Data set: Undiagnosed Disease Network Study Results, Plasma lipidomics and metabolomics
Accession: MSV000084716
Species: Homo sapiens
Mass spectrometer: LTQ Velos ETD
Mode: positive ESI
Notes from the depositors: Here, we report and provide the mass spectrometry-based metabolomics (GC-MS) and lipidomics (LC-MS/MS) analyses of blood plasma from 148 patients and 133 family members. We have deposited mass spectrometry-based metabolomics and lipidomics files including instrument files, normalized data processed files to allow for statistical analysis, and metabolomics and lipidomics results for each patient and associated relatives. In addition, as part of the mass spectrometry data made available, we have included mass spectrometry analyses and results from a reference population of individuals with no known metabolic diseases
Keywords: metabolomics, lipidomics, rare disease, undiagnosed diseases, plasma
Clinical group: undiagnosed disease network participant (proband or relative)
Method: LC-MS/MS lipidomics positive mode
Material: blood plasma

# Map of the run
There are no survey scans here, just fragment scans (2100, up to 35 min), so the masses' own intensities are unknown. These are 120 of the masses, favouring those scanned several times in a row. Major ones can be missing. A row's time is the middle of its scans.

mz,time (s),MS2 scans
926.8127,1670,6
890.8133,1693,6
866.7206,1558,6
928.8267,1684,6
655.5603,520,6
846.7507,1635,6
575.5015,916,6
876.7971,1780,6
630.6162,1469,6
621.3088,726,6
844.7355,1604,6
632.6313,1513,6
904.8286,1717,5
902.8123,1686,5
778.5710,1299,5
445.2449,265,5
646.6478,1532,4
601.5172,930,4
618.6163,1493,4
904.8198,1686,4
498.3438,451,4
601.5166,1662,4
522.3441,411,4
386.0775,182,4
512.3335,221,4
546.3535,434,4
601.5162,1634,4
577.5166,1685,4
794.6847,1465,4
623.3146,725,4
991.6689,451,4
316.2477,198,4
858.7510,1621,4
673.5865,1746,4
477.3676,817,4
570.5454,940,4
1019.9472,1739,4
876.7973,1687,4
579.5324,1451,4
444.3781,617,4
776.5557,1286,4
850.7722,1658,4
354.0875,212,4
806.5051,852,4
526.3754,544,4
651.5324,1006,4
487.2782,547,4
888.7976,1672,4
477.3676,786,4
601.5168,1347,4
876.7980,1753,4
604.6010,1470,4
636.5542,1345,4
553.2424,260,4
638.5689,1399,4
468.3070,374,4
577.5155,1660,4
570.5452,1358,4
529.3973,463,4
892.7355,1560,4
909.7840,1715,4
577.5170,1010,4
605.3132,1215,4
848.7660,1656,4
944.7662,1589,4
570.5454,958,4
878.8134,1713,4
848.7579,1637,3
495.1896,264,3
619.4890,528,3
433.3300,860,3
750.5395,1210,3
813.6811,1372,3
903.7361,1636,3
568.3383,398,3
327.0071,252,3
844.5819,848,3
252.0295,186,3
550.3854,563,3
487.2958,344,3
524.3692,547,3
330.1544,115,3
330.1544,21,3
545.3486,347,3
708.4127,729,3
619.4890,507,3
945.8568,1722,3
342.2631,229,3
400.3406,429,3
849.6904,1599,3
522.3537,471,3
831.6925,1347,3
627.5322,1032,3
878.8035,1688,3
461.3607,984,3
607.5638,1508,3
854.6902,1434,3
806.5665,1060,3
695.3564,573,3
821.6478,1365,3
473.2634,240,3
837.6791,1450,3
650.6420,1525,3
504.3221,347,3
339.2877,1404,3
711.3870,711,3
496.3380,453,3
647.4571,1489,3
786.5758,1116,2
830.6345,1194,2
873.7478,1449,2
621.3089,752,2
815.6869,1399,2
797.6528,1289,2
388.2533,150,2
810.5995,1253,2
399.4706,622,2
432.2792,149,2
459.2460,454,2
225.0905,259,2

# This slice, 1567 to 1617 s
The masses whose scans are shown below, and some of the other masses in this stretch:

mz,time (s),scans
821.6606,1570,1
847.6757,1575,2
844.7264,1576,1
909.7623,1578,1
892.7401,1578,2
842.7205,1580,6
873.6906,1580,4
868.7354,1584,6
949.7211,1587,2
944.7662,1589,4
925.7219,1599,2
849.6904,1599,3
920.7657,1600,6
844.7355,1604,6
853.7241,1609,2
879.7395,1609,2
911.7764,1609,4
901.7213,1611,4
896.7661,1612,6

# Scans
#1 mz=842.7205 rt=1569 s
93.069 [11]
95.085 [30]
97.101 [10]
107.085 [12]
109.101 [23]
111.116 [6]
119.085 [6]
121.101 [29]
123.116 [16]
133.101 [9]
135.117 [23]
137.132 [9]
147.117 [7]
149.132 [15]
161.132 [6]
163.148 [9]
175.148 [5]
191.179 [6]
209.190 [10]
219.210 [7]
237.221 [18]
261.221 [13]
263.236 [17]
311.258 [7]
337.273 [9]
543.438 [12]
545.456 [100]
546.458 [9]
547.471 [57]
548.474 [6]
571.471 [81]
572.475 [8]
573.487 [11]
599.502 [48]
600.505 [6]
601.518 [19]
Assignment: Lipid: TG 50:5 (C53H92O6, [M+NH4]+).
Peaks: m/z 93.069 C7H9+; m/z 95.085 C7H11+; m/z 97.101 C7H13+; m/z 107.085 C8H11+; m/z 109.101 C8H13+; m/z 111.116 C8H15+; m/z 119.085 C9H11+; m/z 121.101 C9H13+; m/z 123.116 C9H15+; m/z 133.101 C10H13+; m/z 135.117 C10H15+; m/z 137.132 C10H17+; m/z 147.117 C11H15+; m/z 149.132 C11H17+; m/z 161.132 C12H17+; m/z 163.148 C12H19+; m/z 175.148 C13H19+; m/z 191.179 C14H23+; m/z 209.190 C14H25O+; m/z 219.210 C16H27+; m/z 237.221 C16H29O+; m/z 261.221 C18H29O+; m/z 263.236 C18H31O+; m/z 311.258 C19H35O3+; m/z 337.273 C21H37O3+; m/z 543.438 C35H59O4+; m/z 545.456 C35H61O4+; m/z 547.471 C35H63O4+; m/z 571.471 C37H63O4+; m/z 573.487 C37H65O4+; m/z 599.502 C39H67O4+; m/z 601.518 C39H69O4+

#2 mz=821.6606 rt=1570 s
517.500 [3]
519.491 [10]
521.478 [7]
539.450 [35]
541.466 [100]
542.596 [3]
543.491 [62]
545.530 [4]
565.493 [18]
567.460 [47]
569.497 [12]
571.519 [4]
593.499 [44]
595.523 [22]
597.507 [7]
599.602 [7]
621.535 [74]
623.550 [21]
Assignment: Best ion formula, uncertain: C51H90NaO6+. This scan alone may not settle the call.

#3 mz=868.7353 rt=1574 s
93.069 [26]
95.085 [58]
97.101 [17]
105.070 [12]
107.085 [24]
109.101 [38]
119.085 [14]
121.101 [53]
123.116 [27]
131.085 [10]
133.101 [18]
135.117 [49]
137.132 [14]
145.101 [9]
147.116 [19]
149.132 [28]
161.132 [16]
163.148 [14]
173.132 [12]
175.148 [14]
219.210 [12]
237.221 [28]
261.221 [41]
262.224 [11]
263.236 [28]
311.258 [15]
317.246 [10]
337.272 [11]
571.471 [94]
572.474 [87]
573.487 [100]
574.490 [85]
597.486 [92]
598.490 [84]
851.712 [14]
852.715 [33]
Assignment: triacylglycerol; TG 52:6; C55H94O6; [M+NH4]+. Sum composition; the individual chains are not resolved.
Peaks: m/z 93.069 C7H9+; m/z 95.085 C7H11+; m/z 97.101 C7H13+; m/z 105.070 C8H9+; m/z 107.085 C8H11+; m/z 109.101 C8H13+; m/z 119.085 C9H11+; m/z 121.101 C9H13+; m/z 123.116 C9H15+; m/z 131.085 C10H11+; m/z 133.101 C10H13+; m/z 135.117 C10H15+; m/z 137.132 C10H17+; m/z 145.101 C11H13+; m/z 147.116 C11H15+; m/z 149.132 C11H17+; m/z 161.132 C12H17+; m/z 163.148 C12H19+; m/z 173.132 C13H17+; m/z 175.148 C13H19+; m/z 219.210 C16H27+; m/z 237.221 C16H29O+; m/z 261.221 C18H29O+; m/z 263.236 C18H31O+; m/z 311.258 C19H35O3+; m/z 317.246 C21H33O2+; m/z 337.272 C21H37O3+; m/z 571.471 C37H63O4+; m/z 573.487 C37H65O4+; m/z 597.486 C39H65O4+; m/z 851.712 C55H95O6+ (loss of NH3); m/z 852.715 C55H96O6+•

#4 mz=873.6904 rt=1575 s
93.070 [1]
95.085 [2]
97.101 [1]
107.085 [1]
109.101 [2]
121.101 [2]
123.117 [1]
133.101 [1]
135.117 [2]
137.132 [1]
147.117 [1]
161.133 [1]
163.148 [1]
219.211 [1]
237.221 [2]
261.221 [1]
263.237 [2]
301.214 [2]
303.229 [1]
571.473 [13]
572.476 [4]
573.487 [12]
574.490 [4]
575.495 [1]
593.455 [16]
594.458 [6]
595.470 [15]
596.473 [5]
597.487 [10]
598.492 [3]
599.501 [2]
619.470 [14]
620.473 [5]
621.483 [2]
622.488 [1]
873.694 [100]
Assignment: Elutes with scan 3, and together they fit one molecule, C55H94O6, as [M+NH4]+ there and [M+Na]+ here. That would make the ion C55H94NaO6+.
Peaks: m/z 93.070 C7H9+; m/z 95.085 C7H11+; m/z 107.085 C8H11+; m/z 109.101 C8H13+; m/z 121.101 C9H13+; m/z 123.117 C9H15+; m/z 133.101 C10H13+; m/z 135.117 C10H15+; m/z 137.132 C10H17+; m/z 237.221 C16H29O+; m/z 263.237 C18H31O+; m/z 301.214 C18H30NaO2+; m/z 303.229 C18H32NaO2+; m/z 571.473 C37H63O4+; m/z 573.487 C37H65O4+; m/z 597.487 C39H65O4+; m/z 621.483 C39H66NaO4+; m/z 873.694 C55H94NaO6+ precursor

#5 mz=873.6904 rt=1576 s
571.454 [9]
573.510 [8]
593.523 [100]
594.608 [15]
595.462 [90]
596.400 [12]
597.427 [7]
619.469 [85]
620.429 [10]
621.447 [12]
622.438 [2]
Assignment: Elutes with scan 3, and together they fit one molecule, C55H94O6, as [M+NH4]+ there and [M+Na]+ here. The ion is then C55H94NaO6+.

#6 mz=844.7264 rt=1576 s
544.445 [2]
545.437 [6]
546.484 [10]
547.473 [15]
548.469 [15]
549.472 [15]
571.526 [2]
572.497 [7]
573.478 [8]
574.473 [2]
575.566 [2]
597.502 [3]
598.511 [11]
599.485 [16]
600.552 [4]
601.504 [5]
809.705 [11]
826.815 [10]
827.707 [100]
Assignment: Best ion formula, uncertain: C53H96NO6+. What was isolated is the M+2 isotope of that ion.

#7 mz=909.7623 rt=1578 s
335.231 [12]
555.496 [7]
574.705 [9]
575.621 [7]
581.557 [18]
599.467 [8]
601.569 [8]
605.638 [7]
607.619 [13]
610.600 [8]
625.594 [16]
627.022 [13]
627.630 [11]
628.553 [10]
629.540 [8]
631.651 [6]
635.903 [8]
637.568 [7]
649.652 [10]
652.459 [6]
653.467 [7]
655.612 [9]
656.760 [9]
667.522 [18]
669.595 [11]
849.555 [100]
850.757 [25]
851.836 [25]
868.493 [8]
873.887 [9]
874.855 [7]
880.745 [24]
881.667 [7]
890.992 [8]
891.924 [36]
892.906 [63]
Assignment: Best ion formula, uncertain: C57H101N2O6+. Another ion of the same compound would help confirm this.

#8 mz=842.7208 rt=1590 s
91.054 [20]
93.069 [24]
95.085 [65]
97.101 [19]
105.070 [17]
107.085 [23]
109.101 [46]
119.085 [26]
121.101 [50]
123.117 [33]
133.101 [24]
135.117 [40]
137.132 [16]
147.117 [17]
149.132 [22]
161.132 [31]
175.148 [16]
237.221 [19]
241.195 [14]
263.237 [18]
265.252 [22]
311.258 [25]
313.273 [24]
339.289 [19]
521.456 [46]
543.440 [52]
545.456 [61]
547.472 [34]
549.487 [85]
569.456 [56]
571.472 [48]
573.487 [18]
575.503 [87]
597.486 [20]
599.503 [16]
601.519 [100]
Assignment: Lipid: TG 50:5 (C53H92O6, [M+NH4]+). Only the total of carbons and double bonds is known.
Peaks: m/z 91.054 C7H7+; m/z 93.069 C7H9+; m/z 95.085 C7H11+; m/z 97.101 C7H13+; m/z 105.070 C8H9+; m/z 107.085 C8H11+; m/z 109.101 C8H13+; m/z 119.085 C9H11+; m/z 121.101 C9H13+; m/z 123.117 C9H15+; m/z 133.101 C10H13+; m/z 135.117 C10H15+; m/z 137.132 C10H17+; m/z 147.117 C11H15+; m/z 149.132 C11H17+; m/z 161.132 C12H17+; m/z 175.148 C13H19+; m/z 237.221 C16H29O+; m/z 241.195 C18H25+; m/z 263.237 C18H31O+; m/z 265.252 C18H33O+; m/z 311.258 C19H35O3+; m/z 313.273 C19H37O3+; m/z 339.289 C21H39O3+; m/z 521.456 C33H61O4+; m/z 543.440 C35H59O4+; m/z 545.456 C35H61O4+; m/z 547.472 C35H63O4+; m/z 549.487 C35H65O4+; m/z 569.456 C37H61O4+; m/z 571.472 C37H63O4+; m/z 573.487 C37H65O4+; m/z 575.503 C37H67O4+; m/z 597.486 C39H65O4+; m/z 599.503 C39H67O4+; m/z 601.519 C39H69O4+

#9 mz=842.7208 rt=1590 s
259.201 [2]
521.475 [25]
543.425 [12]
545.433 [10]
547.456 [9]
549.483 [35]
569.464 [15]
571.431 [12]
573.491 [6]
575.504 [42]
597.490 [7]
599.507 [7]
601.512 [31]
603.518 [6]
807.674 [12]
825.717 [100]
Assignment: Composition C53H96NO6+; not identified further. Confidence 0.99. Likely class: Glycerolipids.
Peaks: m/z 543.425 C34H57NO4+•; m/z 575.504 C37H67O4+; m/z 825.717 C53H95NO5+•

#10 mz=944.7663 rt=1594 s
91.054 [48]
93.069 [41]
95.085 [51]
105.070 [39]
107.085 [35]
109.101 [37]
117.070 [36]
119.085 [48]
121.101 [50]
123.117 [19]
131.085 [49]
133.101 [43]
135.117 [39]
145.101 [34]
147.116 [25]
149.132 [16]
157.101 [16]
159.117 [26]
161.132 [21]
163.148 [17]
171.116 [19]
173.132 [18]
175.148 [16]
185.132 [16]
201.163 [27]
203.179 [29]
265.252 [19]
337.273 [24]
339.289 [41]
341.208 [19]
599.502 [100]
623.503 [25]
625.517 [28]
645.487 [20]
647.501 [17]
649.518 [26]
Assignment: [M+NH4]+ of TG 58:10, C61H98O6 (rule-based lipid annotation).
Peaks: m/z 91.054 C7H7+; m/z 93.069 C7H9+; m/z 95.085 C7H11+; m/z 105.070 C8H9+; m/z 107.085 C8H11+; m/z 109.101 C8H13+; m/z 117.070 C9H9+; m/z 119.085 C9H11+; m/z 121.101 C9H13+; m/z 123.117 C9H15+; m/z 131.085 C10H11+; m/z 133.101 C10H13+; m/z 135.117 C10H15+; m/z 145.101 C11H13+; m/z 147.116 C11H15+; m/z 149.132 C11H17+; m/z 157.101 C12H13+; m/z 159.117 C12H15+; m/z 161.132 C12H17+; m/z 163.148 C12H19+; m/z 171.116 C13H15+; m/z 173.132 C13H17+; m/z 175.148 C13H19+; m/z 185.132 C14H17+; m/z 201.163 C15H21+; m/z 203.179 C15H23+; m/z 265.252 C18H33O+; m/z 337.273 C21H37O3+; m/z 339.289 C21H39O3+; m/z 599.502 C39H67O4+; m/z 623.503 C41H67O4+; m/z 625.517 C41H69O4+; m/z 645.487 C43H65O4+; m/z 647.501 C43H67O4+; m/z 649.518 C43H69O4+

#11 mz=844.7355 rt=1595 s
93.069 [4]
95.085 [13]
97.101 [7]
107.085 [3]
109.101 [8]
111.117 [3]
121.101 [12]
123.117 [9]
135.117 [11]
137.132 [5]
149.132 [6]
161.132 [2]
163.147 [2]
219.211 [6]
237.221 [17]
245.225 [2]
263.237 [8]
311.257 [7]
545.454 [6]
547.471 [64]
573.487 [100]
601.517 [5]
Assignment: triacylglycerol; TG 50:4; C53H94O6; [M+NH4]+.
Peaks: m/z 93.069 C7H9+; m/z 95.085 C7H11+; m/z 97.101 C7H13+; m/z 109.101 C8H13+; m/z 121.101 C9H13+; m/z 123.117 C9H15+; m/z 135.117 C10H15+; m/z 137.132 C10H17+; m/z 149.132 C11H17+; m/z 219.211 C16H27+; m/z 237.221 C16H29O+; m/z 263.237 C18H31O+; m/z 311.257 C19H35O3+; m/z 545.454 C35H61O4+; m/z 547.471 C35H63O4+; m/z 573.487 C37H65O4+; m/z 601.517 C39H69O4+

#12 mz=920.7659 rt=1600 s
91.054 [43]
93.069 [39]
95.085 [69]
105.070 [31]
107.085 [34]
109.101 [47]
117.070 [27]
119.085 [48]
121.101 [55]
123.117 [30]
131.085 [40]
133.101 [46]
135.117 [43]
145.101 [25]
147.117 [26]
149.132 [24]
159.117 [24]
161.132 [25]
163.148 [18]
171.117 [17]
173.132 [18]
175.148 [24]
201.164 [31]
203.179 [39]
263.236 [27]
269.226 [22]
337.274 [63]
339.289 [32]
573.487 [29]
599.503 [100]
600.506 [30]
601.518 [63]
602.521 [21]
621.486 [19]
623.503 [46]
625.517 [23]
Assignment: [M+NH4]+ of TG 56:8, C59H98O6 (rule-based lipid annotation).
Peaks: m/z 91.054 C7H7+; m/z 93.069 C7H9+; m/z 95.085 C7H11+; m/z 105.070 C8H9+; m/z 107.085 C8H11+; m/z 109.101 C8H13+; m/z 117.070 C9H9+; m/z 119.085 C9H11+; m/z 121.101 C9H13+; m/z 123.117 C9H15+; m/z 131.085 C10H11+; m/z 133.101 C10H13+; m/z 135.117 C10H15+; m/z 145.101 C11H13+; m/z 147.117 C11H15+; m/z 149.132 C11H17+; m/z 159.117 C12H15+; m/z 161.132 C12H17+; m/z 163.148 C12H19+; m/z 171.117 C13H15+; m/z 173.132 C13H17+; m/z 175.148 C13H19+; m/z 201.164 C15H21+; m/z 203.179 C15H23+; m/z 263.236 C18H31O+; m/z 269.226 C20H29+; m/z 337.274 C21H37O3+; m/z 339.289 C21H39O3+; m/z 573.487 C37H65O4+; m/z 599.503 C39H67O4+; m/z 601.518 C39H69O4+; m/z 621.486 C41H65O4+; m/z 623.503 C41H67O4+; m/z 625.517 C41H69O4+

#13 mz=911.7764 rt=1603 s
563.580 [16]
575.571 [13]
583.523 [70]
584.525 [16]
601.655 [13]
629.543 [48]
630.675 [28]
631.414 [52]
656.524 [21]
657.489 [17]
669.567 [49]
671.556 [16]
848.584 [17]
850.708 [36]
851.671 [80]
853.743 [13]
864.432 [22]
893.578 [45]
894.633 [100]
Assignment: Composition C57H103N2O6+; not identified further. Another ion of the same compound would help confirm this.

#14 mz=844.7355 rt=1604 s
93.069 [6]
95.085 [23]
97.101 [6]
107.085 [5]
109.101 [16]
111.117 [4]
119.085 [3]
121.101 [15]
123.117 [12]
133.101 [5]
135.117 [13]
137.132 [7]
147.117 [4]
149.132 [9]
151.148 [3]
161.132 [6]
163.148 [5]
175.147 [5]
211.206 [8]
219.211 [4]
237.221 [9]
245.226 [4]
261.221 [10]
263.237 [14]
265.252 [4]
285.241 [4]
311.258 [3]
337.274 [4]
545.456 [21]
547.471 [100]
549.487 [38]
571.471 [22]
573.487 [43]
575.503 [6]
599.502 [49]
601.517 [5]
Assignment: Level 3: TG 50:4 | C53H94O6 | [M+NH4]+.
Peaks: m/z 93.069 C7H9+; m/z 95.085 C7H11+; m/z 97.101 C7H13+; m/z 107.085 C8H11+; m/z 109.101 C8H13+; m/z 111.117 C8H15+; m/z 121.101 C9H13+; m/z 123.117 C9H15+; m/z 133.101 C10H13+; m/z 135.117 C10H15+; m/z 137.132 C10H17+; m/z 147.117 C11H15+; m/z 149.132 C11H17+; m/z 161.132 C12H17+; m/z 163.148 C12H19+; m/z 175.147 C13H19+; m/z 211.206 C14H27O+; m/z 237.221 C16H29O+; m/z 245.226 C18H29+; m/z 261.221 C18H29O+; m/z 263.237 C18H31O+; m/z 285.241 C17H33O3+; m/z 545.456 C35H61O4+; m/z 547.471 C35H63O4+; m/z 549.487 C35H65O4+; m/z 571.471 C37H63O4+; m/z 573.487 C37H65O4+; m/z 575.503 C37H67O4+; m/z 599.502 C39H67O4+; m/z 601.517 C39H69O4+

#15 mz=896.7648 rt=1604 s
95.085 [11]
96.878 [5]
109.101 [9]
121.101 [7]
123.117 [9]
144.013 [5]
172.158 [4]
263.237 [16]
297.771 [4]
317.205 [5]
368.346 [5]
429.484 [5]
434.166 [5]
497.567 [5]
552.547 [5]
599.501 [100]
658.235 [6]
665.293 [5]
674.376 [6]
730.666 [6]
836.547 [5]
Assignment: [M+NH4]+ of TG 54:6, C57H98O6 (rule-based lipid annotation). Sum composition; the individual chains are not resolved.
Peaks: m/z 95.085 C7H11+; m/z 109.101 C8H13+; m/z 121.101 C9H13+; m/z 123.117 C9H15+; m/z 263.237 C18H31O+; m/z 552.547 C39H70N+; m/z 599.501 C39H67O4+

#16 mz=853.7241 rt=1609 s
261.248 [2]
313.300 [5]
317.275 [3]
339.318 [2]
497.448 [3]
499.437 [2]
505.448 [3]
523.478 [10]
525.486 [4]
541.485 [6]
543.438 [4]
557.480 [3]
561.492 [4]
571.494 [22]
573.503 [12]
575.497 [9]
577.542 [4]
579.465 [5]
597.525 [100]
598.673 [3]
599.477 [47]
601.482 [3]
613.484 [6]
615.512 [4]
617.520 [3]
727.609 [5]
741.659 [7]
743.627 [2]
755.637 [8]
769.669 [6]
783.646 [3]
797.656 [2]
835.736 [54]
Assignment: Best ion formula, uncertain: C55H97O6+.

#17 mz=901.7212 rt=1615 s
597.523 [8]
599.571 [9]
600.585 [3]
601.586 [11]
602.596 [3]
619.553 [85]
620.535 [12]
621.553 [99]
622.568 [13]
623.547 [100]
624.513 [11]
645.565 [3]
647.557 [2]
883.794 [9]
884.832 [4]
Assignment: Comes out with scan 15, and the two masses fit one molecule, C57H98O6, as [M+NH4]+ there and [M+Na]+ here. That would make the ion C57H98NaO6+.

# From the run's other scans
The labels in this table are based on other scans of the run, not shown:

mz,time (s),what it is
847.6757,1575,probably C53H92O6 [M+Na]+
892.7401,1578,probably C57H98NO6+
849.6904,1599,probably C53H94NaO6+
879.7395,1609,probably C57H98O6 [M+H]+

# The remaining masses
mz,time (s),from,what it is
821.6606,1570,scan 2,tentatively C51H90NaO6+
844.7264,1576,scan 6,perhaps an isotope peak of C53H96NO6+
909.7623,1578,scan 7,tentatively C57H101N2O6+
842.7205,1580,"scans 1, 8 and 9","TG 50:5, C53H92O6 [M+NH4]+"
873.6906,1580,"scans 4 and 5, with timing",probably [M+Na]+ of the molecule that gives 868.7354 (TG 52:6)
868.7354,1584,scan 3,"TG 52:6, C55H94O6 [M+NH4]+"
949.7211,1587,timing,probably [M+Na]+ of the molecule that gives 944.7662 (TG 58:10)
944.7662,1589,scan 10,"TG 58:10, C61H98O6 [M+NH4]+"
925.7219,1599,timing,probably [M+Na]+ of the molecule that gives 920.7657 (TG 56:8)
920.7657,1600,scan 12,"TG 56:8, C59H98O6 [M+NH4]+"
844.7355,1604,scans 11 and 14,"TG 50:4, C53H94O6 [M+NH4]+"
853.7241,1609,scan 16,tentatively C55H97O6+
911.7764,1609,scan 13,probably C57H103N2O6+
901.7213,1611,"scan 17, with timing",probably [M+Na]+ of the molecule that gives 896.7661 (TG 54:6)
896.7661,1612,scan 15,"TG 54:6, C57H98O6 [M+NH4]+"

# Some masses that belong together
- At 1584 s, 2 masses probably come from one molecule, TG 52:6 (C55H94O6): 868.7354 [M+NH4]+ and 873.6906 [M+Na]+.
- At 1589 s, 2 masses probably come from one molecule, TG 58:10 (C61H98O6): 944.7662 [M+NH4]+ and 949.7211 [M+Na]+.
- At 1600 s, 2 masses probably come from one molecule, TG 56:8 (C59H98O6): 920.7657 [M+NH4]+ and 925.7219 [M+Na]+.
- At 1612 s, 2 masses probably come from one molecule, TG 54:6 (C57H98O6): 896.7661 [M+NH4]+ and 901.7213 [M+Na]+.